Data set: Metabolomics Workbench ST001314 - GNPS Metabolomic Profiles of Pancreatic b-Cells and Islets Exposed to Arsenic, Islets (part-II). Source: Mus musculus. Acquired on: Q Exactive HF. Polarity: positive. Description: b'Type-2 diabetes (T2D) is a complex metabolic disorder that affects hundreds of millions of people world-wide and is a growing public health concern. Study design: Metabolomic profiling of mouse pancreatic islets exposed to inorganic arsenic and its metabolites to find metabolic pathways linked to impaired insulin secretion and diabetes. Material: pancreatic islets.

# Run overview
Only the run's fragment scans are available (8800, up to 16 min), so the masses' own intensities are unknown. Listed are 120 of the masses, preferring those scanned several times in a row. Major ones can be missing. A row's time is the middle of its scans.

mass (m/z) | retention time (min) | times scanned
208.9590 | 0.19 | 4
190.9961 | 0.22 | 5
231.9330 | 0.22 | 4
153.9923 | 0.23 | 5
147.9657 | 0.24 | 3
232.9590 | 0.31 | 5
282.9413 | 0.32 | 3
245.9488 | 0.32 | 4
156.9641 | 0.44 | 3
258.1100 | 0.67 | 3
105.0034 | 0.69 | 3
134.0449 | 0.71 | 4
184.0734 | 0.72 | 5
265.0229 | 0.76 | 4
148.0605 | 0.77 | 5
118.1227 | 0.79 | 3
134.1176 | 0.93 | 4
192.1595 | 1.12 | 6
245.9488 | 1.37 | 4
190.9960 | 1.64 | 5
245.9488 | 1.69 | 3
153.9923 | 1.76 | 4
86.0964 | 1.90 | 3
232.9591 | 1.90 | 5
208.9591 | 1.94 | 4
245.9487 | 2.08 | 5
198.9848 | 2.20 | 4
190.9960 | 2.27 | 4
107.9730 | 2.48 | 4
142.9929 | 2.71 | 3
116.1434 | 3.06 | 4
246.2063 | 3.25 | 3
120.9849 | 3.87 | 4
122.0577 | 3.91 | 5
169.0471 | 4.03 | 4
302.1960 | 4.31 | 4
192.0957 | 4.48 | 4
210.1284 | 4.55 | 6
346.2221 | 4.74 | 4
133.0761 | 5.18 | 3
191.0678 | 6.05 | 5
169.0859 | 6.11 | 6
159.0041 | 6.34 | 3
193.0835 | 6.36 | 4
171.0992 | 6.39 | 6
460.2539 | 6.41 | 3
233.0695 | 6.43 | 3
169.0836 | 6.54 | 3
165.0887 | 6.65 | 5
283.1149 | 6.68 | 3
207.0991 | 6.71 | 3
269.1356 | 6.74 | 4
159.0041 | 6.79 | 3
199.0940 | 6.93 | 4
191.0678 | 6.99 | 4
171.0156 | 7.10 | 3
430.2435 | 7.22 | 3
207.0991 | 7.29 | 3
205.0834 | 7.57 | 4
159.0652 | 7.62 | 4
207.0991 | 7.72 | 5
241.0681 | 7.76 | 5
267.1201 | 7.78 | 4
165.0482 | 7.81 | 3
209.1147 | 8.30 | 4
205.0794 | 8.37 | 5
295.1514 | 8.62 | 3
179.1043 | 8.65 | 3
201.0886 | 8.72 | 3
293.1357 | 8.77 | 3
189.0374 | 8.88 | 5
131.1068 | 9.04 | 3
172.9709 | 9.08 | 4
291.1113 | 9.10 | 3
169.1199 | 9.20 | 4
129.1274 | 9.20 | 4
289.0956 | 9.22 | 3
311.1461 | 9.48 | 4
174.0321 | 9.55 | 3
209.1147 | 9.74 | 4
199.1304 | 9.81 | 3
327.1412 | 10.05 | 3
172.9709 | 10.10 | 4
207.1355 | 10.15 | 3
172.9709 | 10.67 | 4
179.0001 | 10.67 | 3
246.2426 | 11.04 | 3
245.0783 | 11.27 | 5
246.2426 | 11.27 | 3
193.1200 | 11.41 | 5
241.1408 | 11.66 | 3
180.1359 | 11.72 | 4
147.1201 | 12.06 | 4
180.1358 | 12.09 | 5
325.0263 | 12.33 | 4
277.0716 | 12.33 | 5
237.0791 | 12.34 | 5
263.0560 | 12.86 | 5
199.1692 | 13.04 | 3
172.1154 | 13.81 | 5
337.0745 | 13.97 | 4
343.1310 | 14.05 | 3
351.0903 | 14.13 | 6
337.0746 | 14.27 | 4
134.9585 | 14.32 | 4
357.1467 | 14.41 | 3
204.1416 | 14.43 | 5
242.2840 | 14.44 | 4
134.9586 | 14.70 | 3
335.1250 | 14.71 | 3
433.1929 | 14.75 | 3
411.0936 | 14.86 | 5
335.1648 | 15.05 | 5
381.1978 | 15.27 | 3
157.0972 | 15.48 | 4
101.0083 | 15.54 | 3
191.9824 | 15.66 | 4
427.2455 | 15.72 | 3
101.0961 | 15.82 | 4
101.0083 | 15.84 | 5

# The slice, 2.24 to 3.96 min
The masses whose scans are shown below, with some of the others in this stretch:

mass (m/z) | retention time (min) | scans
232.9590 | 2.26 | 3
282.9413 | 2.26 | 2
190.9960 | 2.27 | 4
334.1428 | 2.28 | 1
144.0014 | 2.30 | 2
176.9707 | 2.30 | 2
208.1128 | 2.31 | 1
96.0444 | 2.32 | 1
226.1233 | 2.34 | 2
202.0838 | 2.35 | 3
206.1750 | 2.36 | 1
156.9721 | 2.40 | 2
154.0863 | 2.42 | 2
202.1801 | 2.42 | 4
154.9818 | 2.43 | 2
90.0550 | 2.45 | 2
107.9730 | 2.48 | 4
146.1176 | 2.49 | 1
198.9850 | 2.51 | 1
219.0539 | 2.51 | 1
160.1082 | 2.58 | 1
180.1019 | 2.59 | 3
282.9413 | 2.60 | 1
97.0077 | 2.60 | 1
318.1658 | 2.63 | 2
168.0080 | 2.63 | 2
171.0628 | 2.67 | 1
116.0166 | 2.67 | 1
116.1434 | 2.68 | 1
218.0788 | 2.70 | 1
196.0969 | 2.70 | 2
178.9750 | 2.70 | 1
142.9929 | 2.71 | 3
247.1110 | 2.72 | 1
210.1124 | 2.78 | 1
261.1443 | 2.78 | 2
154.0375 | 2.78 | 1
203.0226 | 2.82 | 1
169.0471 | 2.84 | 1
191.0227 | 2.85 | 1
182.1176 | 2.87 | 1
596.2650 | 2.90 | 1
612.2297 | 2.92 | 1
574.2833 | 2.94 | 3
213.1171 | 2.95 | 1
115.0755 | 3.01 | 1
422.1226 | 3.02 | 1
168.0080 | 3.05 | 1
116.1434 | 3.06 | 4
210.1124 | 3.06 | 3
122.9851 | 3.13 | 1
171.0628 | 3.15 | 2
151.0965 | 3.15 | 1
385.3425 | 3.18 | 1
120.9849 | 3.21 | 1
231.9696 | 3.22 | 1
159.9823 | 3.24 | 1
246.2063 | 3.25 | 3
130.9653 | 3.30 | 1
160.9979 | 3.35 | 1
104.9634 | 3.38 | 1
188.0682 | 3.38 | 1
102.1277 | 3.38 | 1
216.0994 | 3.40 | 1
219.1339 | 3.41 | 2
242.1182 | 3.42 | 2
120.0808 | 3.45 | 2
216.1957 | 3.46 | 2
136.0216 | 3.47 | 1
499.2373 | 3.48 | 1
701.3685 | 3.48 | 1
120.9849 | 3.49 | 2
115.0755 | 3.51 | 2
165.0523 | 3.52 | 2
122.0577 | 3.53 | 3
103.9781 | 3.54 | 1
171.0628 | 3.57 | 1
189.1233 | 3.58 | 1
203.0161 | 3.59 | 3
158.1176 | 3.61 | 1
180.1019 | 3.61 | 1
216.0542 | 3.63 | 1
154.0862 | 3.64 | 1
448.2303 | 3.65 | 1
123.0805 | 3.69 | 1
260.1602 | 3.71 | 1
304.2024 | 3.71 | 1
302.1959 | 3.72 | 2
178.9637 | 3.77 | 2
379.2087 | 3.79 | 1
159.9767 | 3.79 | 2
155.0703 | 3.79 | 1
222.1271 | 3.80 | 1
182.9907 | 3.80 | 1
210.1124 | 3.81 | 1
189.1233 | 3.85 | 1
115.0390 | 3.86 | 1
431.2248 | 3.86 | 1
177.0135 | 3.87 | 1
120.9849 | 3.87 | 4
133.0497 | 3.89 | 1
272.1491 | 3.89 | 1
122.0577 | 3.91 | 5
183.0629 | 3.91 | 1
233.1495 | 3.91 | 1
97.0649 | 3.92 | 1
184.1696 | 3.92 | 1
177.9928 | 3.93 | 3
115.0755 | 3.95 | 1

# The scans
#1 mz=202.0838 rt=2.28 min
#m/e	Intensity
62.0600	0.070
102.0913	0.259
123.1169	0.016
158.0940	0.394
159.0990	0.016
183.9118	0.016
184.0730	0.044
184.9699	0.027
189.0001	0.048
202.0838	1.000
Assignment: C10H13NNaO2+; most likely C10H13NO2 as [M+Na]+. No structure assigned.
Annotated peaks: 202.0838: C10H13NNaO2+ (precursor); 158.0940: C9H13NNa+ loss of CO2; 62.0600: C2H8NO+ loss of C8H5NaO

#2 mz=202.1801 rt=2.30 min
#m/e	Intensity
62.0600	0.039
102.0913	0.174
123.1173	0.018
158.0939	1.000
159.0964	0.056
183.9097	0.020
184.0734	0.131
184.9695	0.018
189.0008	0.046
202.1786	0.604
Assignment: Composition C11H24NO2+; not identified further.

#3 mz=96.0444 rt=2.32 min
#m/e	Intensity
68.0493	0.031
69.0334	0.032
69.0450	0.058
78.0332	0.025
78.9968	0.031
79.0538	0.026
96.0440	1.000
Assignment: Tentative composition C5H6NO+.

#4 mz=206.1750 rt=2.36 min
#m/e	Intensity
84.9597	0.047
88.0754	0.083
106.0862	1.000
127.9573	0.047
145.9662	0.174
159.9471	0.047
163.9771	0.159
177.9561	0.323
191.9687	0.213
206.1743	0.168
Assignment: C10H24NO3+; most likely C10H23NO3 as [M+H]+. No structure assigned.
Annotated peaks: 206.1743: C10H24NO3+ (precursor); 106.0862: C4H12NO2+ loss of C6H12O; 88.0754: C4H10NO+ loss of C6H14O2
Ranked candidates for C10H23NO3 [M+H]+: 18% 2-[bis(2-hydroxyethyl)amino]-2-ethylbutan-1-ol, CCC(CC)(CO)N(CCO)CCO; 6% 1-[bis(2-hydroxyethyl)amino]hexan-1-ol, CCCCCC(O)N(CCO)CCO; 4% CC(O)CC(C)(C)N(CCO)CCO (in silico); 72% something else

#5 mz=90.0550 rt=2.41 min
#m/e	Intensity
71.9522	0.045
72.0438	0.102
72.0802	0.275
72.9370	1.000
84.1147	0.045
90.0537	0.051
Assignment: C3H8NO2+; most likely C3H7NO2 as [M+H]+. No structure assigned. Some main peaks are unassigned, so the spectrum may be mixed.

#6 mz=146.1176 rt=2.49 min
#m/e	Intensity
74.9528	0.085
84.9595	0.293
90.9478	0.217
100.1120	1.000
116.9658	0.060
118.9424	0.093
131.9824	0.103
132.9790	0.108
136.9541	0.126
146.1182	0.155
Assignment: Composition C7H16NO2+; not identified further. Likely class: Carboxylic acids and derivatives.
Annotated peaks: 146.1182: C7H16NO2+ (precursor); 100.1120: C6H14N+ loss of CH2O2

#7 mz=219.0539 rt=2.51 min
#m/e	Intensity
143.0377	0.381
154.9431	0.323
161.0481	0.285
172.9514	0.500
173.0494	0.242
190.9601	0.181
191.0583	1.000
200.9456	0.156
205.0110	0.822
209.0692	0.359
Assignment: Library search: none. No confident formula. Neutral losses: CO to 191.0583, CH2O2 to 173.0494.

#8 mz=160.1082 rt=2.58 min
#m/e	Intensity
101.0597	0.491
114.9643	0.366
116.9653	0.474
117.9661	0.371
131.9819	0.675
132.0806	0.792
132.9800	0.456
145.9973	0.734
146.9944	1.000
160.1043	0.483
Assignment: Tentative composition C6H14N3O2+. The call may need more than this one scan.

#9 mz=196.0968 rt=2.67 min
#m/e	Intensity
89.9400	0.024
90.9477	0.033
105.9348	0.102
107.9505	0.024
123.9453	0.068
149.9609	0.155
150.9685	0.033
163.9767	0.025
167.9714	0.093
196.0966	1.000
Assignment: Tentative composition C10H14NO3+.

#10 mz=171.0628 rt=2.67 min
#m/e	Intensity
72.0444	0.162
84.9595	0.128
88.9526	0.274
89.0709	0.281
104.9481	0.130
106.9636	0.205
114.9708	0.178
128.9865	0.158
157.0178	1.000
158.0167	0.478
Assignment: Tentative composition C6H12NaO4+. The call may need more than this one scan. Some main peaks are unassigned, so the spectrum may be mixed.

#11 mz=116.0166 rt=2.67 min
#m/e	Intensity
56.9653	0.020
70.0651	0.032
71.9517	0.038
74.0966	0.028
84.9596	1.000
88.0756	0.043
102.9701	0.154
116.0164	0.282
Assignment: Likely inorganic or metal-containing ion.

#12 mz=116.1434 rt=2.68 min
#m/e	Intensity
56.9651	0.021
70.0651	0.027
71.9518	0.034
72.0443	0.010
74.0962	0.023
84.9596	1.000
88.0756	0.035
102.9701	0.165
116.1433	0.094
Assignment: Tentative composition C7H18N+. The call may need more than this one scan. Some main peaks are unassigned, so the spectrum may be mixed.

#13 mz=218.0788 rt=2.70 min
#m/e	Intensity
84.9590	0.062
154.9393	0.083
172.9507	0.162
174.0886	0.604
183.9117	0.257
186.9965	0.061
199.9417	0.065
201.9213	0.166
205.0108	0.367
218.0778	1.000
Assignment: Tentative composition C10H13NNaO3+. Another ion of the same compound would help confirm this.

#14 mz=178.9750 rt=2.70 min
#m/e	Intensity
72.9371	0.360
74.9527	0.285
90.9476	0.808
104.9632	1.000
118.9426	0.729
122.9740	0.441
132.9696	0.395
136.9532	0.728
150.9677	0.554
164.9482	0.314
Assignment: Likely inorganic or metal-containing ion.

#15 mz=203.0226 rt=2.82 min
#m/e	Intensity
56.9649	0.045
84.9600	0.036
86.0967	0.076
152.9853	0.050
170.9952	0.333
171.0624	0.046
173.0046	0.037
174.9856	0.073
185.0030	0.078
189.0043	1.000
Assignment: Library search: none. No confident formula. Neutral losses: CH4O to 170.9952.

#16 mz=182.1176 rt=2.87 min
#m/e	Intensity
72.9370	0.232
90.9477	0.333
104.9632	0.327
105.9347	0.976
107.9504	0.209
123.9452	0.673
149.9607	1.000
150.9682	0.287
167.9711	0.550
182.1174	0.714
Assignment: Tentative composition C10H16NO2+. Some main peaks are unassigned, so the spectrum may be mixed.

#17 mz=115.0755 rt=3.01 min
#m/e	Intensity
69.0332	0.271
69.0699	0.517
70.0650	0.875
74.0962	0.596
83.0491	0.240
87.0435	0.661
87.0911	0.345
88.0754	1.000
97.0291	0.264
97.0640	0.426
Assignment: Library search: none. No confident formula. Neutral losses: H2O to 97.0640, C2H4 to 87.0435, CH2O2 to 69.0699, C2H6O to 69.0332.

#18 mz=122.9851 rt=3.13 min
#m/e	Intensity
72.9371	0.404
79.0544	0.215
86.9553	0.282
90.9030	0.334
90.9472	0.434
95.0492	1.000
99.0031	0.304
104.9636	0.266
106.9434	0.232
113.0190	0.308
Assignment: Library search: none. No confident formula.

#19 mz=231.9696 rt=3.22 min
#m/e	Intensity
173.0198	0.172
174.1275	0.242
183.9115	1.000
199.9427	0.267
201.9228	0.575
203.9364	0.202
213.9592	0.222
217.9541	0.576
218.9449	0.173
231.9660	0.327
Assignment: Likely inorganic or metal-containing ion.

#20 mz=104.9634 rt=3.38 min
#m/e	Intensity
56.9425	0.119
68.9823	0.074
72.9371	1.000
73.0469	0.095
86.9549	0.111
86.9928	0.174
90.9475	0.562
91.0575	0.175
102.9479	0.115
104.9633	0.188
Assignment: Likely iron adduct ion: FeCH5O2+.

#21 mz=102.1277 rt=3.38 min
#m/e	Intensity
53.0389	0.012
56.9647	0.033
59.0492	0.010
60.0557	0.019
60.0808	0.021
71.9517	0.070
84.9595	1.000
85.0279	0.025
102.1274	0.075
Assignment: Composition C6H16N+; not identified further. Some main peaks are unassigned, so the spectrum may be mixed.

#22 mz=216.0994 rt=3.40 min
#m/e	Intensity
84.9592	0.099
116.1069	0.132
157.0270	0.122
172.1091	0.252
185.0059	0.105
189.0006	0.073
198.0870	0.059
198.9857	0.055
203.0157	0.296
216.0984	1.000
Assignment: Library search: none. No confident formula. Neutral losses: CO2 to 172.1091, C3H9N to 157.0270.

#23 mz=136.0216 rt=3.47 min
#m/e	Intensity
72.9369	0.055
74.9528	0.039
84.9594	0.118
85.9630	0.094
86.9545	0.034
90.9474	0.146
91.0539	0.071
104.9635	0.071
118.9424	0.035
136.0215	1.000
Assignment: Likely inorganic or metal-containing ion.

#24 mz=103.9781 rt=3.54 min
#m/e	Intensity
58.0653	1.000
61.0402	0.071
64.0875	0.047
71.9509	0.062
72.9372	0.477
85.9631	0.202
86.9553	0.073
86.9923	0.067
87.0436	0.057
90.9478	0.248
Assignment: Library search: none. No confident formula.

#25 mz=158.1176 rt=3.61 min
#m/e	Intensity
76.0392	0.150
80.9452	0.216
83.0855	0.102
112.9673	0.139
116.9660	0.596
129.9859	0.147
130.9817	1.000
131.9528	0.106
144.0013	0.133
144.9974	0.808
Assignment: Tentative composition C8H16NO2+. The call may need more than this one scan.

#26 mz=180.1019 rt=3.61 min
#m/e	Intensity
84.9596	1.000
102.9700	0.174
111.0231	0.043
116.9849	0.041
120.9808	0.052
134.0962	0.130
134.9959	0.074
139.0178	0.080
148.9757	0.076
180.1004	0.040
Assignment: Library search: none. No confident formula. Neutral losses: CH2O2 to 134.0962.

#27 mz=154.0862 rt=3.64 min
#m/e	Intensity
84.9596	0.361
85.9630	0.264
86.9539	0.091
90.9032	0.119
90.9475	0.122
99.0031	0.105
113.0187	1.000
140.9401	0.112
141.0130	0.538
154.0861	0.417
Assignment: Tentative composition C8H12NO2+. Some main peaks are unassigned, so the spectrum may be mixed.

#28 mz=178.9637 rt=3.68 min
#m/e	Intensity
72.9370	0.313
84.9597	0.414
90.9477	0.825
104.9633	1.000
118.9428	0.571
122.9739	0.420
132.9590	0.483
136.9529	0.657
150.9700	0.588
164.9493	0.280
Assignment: Likely inorganic or metal-containing ion.

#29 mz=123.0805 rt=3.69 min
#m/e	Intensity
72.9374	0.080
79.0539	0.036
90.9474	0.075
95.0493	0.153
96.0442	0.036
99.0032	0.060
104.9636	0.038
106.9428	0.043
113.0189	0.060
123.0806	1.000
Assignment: Composition C8H11O+; not identified further. Possibly formed in the source.

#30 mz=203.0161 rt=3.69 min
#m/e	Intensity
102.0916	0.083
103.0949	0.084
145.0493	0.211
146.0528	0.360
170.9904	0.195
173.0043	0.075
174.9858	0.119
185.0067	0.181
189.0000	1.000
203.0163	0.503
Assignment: Likely calcium adduct ion: CaC5H11N2O2S+. This scan alone may not settle the call.

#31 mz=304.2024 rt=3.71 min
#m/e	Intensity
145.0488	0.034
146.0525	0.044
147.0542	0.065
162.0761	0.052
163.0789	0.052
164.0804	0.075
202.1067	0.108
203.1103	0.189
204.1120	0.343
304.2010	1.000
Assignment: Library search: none. No confident formula.

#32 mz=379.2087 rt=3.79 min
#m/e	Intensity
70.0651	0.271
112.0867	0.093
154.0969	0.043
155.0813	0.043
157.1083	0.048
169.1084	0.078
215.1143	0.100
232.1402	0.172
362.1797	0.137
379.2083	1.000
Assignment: [M+H]+ of C17H26N6O4; a weak lead is Arg-Gly-Phe, NC(N)=NCCCC(N)C(=O)NCC(=O)NC(Cc1ccccc1)C(=O)O or something close to it. Likely class: Polypeptides.
Annotated peaks: 379.2083: C17H27N6O4+ (precursor); 232.1402: C8H18N5O3+ loss of C9H9NO; 215.1143: C8H15N4O3+ loss of C9H12N2O; 169.1084: C7H13N4O+; 157.1083: C6H13N4O+; 155.0813: C7H11N2O2+; 154.0969: C7H12N3O+; 112.0867: C5H10N3+; 70.0651: C4H8N+

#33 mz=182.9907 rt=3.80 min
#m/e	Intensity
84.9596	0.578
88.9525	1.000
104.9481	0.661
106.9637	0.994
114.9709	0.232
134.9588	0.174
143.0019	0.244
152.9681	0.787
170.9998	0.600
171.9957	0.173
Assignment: Likely inorganic or metal-containing ion.

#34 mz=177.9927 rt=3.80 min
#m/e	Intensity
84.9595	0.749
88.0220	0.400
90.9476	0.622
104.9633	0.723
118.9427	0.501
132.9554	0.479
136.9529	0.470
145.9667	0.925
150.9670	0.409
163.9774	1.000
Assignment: Likely inorganic or metal-containing ion.

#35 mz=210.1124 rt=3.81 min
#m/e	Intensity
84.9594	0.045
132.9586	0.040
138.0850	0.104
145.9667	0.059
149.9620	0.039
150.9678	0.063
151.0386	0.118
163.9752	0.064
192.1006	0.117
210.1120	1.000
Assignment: Tentative composition C11H16NO3+.

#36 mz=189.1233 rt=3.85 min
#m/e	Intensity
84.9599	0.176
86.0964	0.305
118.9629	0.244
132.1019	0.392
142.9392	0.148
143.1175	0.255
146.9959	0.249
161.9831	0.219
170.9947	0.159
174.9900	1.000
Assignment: C8H17N2O3+; most likely C8H16N2O3 as [M+H]+. No structure assigned. Some main peaks are unassigned, so the spectrum may be mixed.

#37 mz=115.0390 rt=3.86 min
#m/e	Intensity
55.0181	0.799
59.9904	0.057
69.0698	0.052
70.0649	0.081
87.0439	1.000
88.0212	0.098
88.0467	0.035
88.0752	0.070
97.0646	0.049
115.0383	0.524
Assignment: Composition C5H7O3+; not identified further. This scan alone may not settle the call.
Annotated peaks: 115.0383: C5H7O3+ (precursor); 87.0439: C4H7O2+ loss of CO; 55.0181: C3H3O+ loss of C2H4O2

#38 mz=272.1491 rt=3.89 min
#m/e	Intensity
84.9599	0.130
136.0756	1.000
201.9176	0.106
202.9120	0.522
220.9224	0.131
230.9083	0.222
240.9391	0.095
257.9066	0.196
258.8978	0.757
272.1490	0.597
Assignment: Tentative composition C13H22NO5+. The call may need more than this one scan. Some main peaks are unassigned, so the spectrum may be mixed.

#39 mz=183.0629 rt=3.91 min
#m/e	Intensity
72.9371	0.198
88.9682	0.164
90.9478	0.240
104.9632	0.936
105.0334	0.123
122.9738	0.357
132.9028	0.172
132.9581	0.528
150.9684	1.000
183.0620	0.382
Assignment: Tentative composition C7H12NaO4+. Another ion of the same compound would help confirm this. Some main peaks are unassigned, so the spectrum may be mixed.

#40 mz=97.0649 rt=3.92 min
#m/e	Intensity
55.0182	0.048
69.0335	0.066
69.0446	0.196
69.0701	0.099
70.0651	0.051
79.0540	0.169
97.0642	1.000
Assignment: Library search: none. No confident formula. Neutral losses: H2O to 79.0540, CO to 69.0701, C2H4 to 69.0335, C3H6 to 55.0182.

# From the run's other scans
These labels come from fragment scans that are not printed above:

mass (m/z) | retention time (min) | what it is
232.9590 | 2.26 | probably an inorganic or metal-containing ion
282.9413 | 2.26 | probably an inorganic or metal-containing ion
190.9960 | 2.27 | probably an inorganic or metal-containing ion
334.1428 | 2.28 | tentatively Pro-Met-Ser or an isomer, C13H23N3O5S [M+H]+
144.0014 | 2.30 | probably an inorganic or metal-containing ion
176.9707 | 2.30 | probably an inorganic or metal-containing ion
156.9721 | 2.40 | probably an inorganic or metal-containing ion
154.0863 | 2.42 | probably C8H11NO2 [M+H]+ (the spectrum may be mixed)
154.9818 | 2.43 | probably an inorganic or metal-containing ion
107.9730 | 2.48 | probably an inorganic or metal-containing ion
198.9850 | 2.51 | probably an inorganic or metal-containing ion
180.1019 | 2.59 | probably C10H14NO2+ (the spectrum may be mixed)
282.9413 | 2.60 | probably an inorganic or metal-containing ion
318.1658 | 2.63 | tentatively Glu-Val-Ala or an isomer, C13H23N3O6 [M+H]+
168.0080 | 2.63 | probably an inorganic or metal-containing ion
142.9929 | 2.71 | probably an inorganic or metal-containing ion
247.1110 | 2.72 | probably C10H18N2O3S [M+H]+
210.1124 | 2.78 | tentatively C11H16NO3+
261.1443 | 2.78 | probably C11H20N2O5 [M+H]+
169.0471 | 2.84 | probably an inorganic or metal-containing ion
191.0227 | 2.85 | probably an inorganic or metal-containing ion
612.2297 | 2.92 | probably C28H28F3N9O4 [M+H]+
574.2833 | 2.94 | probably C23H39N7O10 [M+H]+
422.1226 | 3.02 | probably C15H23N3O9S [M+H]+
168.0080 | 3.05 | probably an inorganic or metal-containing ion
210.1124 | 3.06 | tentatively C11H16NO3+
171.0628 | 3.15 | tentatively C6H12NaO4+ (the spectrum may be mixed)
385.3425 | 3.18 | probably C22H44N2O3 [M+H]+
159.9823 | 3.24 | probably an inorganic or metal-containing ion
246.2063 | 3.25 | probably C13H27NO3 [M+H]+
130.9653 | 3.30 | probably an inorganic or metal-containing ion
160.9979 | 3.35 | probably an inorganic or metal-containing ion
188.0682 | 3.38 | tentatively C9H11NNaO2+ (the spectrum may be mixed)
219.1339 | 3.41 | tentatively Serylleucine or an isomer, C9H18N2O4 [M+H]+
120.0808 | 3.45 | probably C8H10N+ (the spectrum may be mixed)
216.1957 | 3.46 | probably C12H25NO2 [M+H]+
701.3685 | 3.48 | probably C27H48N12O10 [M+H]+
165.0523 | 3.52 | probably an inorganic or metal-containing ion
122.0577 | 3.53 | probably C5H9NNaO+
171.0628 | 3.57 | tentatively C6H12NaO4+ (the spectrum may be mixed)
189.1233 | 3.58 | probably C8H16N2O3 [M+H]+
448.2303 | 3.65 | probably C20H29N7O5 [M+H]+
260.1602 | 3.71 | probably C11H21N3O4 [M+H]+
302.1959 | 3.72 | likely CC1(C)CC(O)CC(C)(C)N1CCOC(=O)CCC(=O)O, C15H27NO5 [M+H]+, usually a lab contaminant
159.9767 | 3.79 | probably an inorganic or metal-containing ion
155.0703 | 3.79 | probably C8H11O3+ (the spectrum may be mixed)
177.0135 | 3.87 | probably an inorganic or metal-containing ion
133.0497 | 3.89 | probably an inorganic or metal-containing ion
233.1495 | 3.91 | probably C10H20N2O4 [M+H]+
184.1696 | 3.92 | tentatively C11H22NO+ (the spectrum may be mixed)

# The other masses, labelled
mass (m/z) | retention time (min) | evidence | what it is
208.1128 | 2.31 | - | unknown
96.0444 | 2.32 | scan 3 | tentatively C5H6NO+
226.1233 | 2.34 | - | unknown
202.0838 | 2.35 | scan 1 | probably C10H13NO2 [M+Na]+
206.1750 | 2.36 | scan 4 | probably C10H23NO3 [M+H]+
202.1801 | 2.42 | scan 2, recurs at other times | probably C11H24NO2+ (perhaps background, or a peak's tail)
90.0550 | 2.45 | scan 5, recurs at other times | probably C3H7NO2 [M+H]+ (the spectrum may be mixed) (perhaps background, or a peak's tail)
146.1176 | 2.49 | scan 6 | C7H16NO2+
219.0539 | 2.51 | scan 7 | unknown
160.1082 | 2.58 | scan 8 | tentatively C6H14N3O2+
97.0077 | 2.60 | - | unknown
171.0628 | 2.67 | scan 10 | tentatively C6H12NaO4+ (the spectrum may be mixed)
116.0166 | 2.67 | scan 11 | probably an inorganic or metal-containing ion
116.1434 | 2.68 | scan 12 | tentatively C7H18N+ (the spectrum may be mixed)
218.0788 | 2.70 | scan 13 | tentatively C10H13NNaO3+
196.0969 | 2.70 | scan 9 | tentatively C10H14NO3+
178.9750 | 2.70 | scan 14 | probably an inorganic or metal-containing ion
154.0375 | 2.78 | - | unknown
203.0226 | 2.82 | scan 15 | unknown
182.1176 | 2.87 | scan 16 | tentatively C10H16NO2+ (the spectrum may be mixed)
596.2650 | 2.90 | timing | probably [M+Na]+ of the molecule that gives 574.2833 (C23H39N7O10)
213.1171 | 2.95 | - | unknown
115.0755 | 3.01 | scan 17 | unknown
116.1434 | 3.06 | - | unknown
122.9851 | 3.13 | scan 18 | unknown
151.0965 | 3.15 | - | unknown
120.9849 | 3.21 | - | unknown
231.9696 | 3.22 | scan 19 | probably an inorganic or metal-containing ion
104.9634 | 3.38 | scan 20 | probably an iron adduct ion
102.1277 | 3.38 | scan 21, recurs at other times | probably C6H16N+ (the spectrum may be mixed) (perhaps background, or a peak's tail)
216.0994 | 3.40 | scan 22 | unknown
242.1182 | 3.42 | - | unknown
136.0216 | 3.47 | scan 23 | probably an inorganic or metal-containing ion
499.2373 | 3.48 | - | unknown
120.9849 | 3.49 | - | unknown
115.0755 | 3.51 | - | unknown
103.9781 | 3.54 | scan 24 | unknown
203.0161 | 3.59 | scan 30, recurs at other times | probably a calcium adduct ion (perhaps background, or a peak's tail)
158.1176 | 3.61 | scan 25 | tentatively C8H16NO2+
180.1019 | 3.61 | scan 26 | unknown
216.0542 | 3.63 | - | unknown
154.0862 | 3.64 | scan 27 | tentatively C8H12NO2+ (the spectrum may be mixed)
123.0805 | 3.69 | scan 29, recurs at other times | probably C8H11O+ (perhaps background, or a peak's tail)
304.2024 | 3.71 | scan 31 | unknown
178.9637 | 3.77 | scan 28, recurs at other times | probably an inorganic or metal-containing ion (perhaps background, or a peak's tail)
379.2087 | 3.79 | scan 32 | tentatively Arg-Gly-Phe or an isomer, C17H26N6O4 [M+H]+
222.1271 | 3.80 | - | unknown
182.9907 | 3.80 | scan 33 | probably an inorganic or metal-containing ion
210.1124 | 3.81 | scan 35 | tentatively C11H16NO3+
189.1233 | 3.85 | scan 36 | probably C8H16N2O3 [M+H]+ (the spectrum may be mixed)
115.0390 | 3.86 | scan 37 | probably C5H7O3+
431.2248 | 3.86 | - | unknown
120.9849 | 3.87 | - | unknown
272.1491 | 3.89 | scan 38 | tentatively C13H22NO5+ (the spectrum may be mixed)
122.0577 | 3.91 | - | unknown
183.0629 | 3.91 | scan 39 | tentatively C7H12NaO4+ (the spectrum may be mixed)
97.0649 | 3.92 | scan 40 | unknown
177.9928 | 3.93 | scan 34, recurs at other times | probably an inorganic or metal-containing ion (perhaps background, or a peak's tail)
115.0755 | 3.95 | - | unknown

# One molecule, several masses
- At 2.94 min, 2 masses probably come from one molecule, C23H39N7O10: 574.2833 [M+H]+ and 596.2650 [M+Na]+.